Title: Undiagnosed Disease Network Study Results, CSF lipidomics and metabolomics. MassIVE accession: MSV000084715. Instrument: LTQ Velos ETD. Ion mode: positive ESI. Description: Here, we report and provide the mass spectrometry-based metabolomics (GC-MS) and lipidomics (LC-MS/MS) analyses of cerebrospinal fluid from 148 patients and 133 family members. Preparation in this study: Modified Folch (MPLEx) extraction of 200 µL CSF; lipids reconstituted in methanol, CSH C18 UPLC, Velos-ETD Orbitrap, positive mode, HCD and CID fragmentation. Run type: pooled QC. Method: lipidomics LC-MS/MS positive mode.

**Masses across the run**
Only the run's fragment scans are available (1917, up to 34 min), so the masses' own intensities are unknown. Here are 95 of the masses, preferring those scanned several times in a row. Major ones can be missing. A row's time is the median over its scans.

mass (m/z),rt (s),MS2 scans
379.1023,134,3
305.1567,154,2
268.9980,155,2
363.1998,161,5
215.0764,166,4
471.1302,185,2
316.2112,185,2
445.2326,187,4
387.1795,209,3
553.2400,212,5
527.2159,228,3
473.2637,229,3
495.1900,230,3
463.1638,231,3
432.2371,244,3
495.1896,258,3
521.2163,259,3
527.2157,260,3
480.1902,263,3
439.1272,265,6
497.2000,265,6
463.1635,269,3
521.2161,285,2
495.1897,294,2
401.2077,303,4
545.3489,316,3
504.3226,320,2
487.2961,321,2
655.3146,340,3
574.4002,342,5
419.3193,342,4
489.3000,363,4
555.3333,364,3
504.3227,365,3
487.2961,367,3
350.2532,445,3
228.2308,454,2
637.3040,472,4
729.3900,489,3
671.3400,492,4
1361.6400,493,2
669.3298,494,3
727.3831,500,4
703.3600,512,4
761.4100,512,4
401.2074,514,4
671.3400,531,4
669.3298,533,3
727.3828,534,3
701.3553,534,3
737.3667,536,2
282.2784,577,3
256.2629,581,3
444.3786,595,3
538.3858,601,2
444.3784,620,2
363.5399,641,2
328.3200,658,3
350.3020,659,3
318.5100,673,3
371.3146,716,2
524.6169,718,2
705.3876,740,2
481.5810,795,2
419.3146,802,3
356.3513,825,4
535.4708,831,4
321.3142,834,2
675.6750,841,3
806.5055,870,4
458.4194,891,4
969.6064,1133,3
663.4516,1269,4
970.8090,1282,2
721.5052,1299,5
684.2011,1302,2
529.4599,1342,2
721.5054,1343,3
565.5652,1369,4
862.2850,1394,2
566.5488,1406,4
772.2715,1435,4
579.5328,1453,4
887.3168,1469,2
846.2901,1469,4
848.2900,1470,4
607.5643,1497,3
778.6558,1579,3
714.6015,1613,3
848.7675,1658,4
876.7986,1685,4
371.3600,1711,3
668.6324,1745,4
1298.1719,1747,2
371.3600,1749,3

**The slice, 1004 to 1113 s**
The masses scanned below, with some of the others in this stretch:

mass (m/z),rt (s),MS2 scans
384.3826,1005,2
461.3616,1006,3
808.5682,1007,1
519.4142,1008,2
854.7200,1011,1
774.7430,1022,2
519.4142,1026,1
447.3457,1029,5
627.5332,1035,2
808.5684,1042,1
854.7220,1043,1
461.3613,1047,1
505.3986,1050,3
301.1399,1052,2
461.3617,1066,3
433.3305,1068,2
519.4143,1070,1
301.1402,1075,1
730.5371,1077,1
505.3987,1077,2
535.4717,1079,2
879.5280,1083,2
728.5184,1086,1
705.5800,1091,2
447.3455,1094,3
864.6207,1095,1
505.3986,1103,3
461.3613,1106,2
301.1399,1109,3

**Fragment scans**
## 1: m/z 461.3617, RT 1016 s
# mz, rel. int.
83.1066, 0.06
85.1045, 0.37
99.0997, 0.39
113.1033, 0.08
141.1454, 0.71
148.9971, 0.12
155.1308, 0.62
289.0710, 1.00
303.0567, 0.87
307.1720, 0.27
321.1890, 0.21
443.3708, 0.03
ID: Composition C29H49O4+; not identified further. A better scan would help confirm this. Much of the strong signal is not assigned to this ion.

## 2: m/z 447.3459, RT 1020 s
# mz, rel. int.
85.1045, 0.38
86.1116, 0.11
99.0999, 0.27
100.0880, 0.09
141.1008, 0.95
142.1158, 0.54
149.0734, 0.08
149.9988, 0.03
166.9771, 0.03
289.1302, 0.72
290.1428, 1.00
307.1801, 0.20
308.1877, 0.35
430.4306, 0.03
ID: Ion formula probably C28H47O4+. A better scan would help confirm this. Much of the strong signal is not assigned to this ion.

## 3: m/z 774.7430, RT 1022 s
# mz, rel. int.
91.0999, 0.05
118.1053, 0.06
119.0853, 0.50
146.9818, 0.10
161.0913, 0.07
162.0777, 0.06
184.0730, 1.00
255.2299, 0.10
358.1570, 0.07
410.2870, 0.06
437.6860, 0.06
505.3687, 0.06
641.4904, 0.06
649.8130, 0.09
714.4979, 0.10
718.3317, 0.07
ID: By mass alone: 162.0777 C7H8N5+, 119.0853 C9H11+.

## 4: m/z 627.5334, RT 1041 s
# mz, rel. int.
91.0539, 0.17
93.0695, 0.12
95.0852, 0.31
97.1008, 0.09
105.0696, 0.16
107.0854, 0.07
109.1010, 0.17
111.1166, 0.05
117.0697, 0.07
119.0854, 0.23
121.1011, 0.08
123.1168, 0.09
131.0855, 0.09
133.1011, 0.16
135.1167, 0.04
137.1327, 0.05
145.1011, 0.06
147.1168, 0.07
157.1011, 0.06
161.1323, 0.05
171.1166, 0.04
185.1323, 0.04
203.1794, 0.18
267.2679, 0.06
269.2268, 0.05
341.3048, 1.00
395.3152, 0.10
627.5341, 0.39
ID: Ion formula probably C41H71O4+.
Fragment ions:
  91.0539: C7H7+
  93.0695: C7H9+
  95.0852: C7H11+
  97.1008: C7H13+
  105.0696: C8H9+
  107.0854: C8H11+
  109.1010: C8H13+
  111.1166: C8H15+
  117.0697: C9H9+
  119.0854: C9H11+
  121.1011: C9H13+
  123.1168: C9H15+
  131.0855: C10H11+
  133.1011: C10H13+
  137.1327: C10H17+
  145.1011: C11H13+
  147.1168: C11H15+
  157.1011: C12H13+
  161.1323: C12H17+
  171.1166: C13H15+
  203.1794: C15H23+
  267.2679: C18H35O+
  269.2268: C20H29+
  341.3048: C21H41O3+
  395.3152: C24H43O4+
  627.5341: precursor

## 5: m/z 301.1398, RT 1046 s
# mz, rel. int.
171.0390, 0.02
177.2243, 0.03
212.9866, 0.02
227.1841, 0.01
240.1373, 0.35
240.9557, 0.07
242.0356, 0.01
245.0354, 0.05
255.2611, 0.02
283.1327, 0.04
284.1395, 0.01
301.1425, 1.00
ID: Composition C16H22NaO4+; not identified further. This ion alone may not settle the call.

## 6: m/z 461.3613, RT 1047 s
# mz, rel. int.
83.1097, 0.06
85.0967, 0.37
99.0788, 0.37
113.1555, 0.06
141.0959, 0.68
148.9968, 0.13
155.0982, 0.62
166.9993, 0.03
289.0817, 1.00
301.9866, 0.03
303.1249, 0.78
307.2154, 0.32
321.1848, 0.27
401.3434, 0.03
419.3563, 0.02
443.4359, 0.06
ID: Composition C29H49O4+; not identified further. A better scan would help confirm this. Much of the strong signal is not assigned to this ion.

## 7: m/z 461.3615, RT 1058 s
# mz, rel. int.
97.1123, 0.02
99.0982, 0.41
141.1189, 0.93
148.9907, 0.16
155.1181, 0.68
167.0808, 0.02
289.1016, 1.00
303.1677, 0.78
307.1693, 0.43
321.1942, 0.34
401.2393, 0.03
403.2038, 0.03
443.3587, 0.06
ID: Composition C29H49O4+; not identified further. A better scan would help confirm this. Much of the strong signal is not assigned to this ion.

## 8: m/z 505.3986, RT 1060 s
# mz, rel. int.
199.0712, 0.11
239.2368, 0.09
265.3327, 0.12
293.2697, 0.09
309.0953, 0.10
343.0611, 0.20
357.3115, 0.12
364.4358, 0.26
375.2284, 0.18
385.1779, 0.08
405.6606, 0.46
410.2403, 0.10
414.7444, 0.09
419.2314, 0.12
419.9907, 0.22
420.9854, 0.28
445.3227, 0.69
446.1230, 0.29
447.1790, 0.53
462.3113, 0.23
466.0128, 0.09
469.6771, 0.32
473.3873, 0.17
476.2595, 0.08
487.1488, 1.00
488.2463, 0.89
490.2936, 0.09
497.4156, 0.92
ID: Ion formula probably C30H53N2O4+. A better scan would help confirm this. Much of the strong signal is not assigned to this ion.

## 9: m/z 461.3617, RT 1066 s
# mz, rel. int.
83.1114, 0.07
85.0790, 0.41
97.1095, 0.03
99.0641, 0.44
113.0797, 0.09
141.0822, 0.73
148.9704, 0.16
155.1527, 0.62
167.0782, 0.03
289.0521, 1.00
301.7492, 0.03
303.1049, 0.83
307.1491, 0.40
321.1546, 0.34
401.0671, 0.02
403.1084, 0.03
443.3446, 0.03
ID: Composition C29H49O4+; not identified further. A better scan would help confirm this. Much of the strong signal is not assigned to this ion.

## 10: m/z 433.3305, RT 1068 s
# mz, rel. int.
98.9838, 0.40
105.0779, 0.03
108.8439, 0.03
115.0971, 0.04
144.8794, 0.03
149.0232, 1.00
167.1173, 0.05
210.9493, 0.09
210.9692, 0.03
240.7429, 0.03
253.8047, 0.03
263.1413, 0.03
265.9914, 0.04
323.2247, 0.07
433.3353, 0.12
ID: Ion formula probably C27H45O4+. (p = 0.58).
Fragment ions:
  149.0232: C8H5O3+
  433.3353: precursor
Ranked candidates for C27H44O4 [M+H]+:
  2-O-decyl 1-O-nonyl benzene-1,2-dicarboxylate, CCCCCCCCCCOC(=O)c1ccccc1C(=O)OCCCCCCCCC (0.16)
  not listed (0.84)

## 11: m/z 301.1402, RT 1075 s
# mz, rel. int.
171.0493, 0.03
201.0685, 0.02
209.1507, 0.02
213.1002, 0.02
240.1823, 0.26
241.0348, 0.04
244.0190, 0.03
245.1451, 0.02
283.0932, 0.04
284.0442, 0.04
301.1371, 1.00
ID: Ion formula probably C16H22NaO4+. A better scan would help confirm this.

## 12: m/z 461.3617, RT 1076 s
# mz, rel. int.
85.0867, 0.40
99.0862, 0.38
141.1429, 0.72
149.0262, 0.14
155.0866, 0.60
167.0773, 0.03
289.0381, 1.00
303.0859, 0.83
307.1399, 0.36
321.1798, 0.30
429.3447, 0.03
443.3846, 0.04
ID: Composition C29H49O4+; not identified further. A better scan would help confirm this. Much of the strong signal is not assigned to this ion.

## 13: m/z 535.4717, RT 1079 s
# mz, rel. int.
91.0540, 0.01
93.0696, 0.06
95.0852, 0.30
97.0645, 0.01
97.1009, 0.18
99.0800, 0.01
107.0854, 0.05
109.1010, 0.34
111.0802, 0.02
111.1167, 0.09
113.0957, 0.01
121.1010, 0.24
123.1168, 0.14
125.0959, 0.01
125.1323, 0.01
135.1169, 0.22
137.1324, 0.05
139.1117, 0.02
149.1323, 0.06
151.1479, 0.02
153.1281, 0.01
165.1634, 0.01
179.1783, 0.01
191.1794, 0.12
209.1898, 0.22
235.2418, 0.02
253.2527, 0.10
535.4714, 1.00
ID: Ion formula probably C34H63O4+.
Fragment ions:
  93.0696: C7H9+
  95.0852: C7H11+
  97.1009: C7H13+
  99.0800: C6H11O+
  107.0854: C8H11+
  109.1010: C8H13+
  111.0802: C7H11O+
  111.1167: C8H15+
  121.1010: C9H13+
  123.1168: C9H15+
  135.1169: C10H15+
  137.1324: C10H17+
  139.1117: C9H15O+
  149.1323: C11H17+
  151.1479: C11H19+
  191.1794: C14H23+
  209.1898: C14H25O+
  235.2418: C17H31+
  253.2527: C17H33O+
  535.4714: precursor

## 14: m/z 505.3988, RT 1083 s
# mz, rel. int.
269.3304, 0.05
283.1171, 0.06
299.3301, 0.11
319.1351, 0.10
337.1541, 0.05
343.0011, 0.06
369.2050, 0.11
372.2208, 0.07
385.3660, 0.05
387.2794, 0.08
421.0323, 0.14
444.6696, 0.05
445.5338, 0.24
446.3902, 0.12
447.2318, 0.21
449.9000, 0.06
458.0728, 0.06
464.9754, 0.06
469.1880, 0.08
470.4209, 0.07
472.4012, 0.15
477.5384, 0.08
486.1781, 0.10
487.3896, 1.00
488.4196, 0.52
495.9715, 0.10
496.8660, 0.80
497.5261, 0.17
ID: Ion formula probably C30H53N2O4+.

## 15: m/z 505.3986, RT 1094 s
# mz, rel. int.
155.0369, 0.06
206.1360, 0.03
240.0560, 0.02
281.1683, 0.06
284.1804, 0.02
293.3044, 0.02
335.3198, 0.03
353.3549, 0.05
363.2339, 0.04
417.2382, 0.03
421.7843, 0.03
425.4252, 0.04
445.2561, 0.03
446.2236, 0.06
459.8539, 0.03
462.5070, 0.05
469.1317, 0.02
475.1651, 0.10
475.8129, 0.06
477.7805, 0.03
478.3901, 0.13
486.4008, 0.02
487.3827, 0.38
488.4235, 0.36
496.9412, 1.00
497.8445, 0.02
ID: Ion formula probably C30H53N2O4+. A better scan would help confirm this.

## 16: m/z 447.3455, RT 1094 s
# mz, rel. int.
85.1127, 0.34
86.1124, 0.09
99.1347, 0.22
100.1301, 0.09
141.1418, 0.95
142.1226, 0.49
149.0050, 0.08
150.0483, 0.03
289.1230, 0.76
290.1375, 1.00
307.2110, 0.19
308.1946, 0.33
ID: Ion formula probably C28H47O4+. A better scan would help confirm this. Much of the strong signal is not assigned to this ion.

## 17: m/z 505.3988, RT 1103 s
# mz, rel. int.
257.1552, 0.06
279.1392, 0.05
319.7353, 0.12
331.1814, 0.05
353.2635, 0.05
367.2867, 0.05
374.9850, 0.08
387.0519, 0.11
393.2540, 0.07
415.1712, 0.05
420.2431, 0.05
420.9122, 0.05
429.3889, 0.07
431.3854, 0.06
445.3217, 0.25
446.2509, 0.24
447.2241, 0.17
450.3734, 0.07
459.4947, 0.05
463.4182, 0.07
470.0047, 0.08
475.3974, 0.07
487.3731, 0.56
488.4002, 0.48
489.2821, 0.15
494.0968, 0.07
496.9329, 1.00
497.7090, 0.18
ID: Ion formula probably C30H53N2O4+. A better scan would help confirm this. Much of the strong signal is not assigned to this ion.

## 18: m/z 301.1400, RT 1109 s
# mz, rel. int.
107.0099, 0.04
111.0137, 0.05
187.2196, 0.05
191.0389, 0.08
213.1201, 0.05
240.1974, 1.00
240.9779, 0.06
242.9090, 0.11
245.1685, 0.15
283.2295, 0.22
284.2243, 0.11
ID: Ion formula probably C16H22NaO4+. This ion alone may not settle the call.

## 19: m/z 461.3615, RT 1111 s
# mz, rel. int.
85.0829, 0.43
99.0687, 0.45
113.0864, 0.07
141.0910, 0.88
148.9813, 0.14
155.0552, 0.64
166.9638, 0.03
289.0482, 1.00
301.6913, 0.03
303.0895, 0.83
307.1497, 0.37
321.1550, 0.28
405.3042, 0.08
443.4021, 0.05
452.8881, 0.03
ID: Ion formula probably C29H49O4+. A better scan would help confirm this. Much of the strong signal is not assigned to this ion.

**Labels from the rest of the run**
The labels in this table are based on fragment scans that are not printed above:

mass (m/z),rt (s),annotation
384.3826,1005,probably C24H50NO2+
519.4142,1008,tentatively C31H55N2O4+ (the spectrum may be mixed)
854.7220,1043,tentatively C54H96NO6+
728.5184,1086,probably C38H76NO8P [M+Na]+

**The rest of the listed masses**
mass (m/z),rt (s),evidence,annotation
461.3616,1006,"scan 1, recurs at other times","probably C29H49O4+ (the spectrum may be mixed) (perhaps background, or a peak's tail)"
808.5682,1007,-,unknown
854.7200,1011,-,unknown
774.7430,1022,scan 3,unknown
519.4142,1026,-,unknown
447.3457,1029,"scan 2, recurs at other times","tentatively C28H47O4+ (the spectrum may be mixed) (perhaps background, or a peak's tail)"
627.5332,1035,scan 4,tentatively C41H71O4+
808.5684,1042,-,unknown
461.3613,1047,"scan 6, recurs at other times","probably C29H49O4+ (the spectrum may be mixed) (perhaps background, or a peak's tail)"
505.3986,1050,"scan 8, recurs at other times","tentatively C30H53N2O4+ (the spectrum may be mixed) (perhaps background, or a peak's tail)"
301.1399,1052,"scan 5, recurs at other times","probably C16H22NaO4+ (perhaps background, or a peak's tail)"
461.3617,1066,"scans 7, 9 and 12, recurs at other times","probably C29H49O4+ (the spectrum may be mixed) (perhaps background, or a peak's tail)"
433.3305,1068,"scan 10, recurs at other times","tentatively C27H45O4+ (perhaps background, or a peak's tail)"
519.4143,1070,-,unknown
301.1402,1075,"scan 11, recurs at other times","tentatively C16H22NaO4+ (perhaps background, or a peak's tail)"
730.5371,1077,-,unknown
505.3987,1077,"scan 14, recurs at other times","tentatively C30H53N2O4+ (perhaps background, or a peak's tail)"
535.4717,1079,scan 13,tentatively C34H63O4+
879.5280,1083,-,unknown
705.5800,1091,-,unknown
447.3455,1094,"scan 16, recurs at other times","tentatively C28H47O4+ (the spectrum may be mixed) (perhaps background, or a peak's tail)"
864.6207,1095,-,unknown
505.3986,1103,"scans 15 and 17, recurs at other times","tentatively C30H53N2O4+ (perhaps background, or a peak's tail)"
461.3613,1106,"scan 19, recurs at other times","tentatively C29H49O4+ (the spectrum may be mixed) (perhaps background, or a peak's tail)"
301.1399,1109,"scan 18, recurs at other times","tentatively C16H22NaO4+ (perhaps background, or a peak's tail)"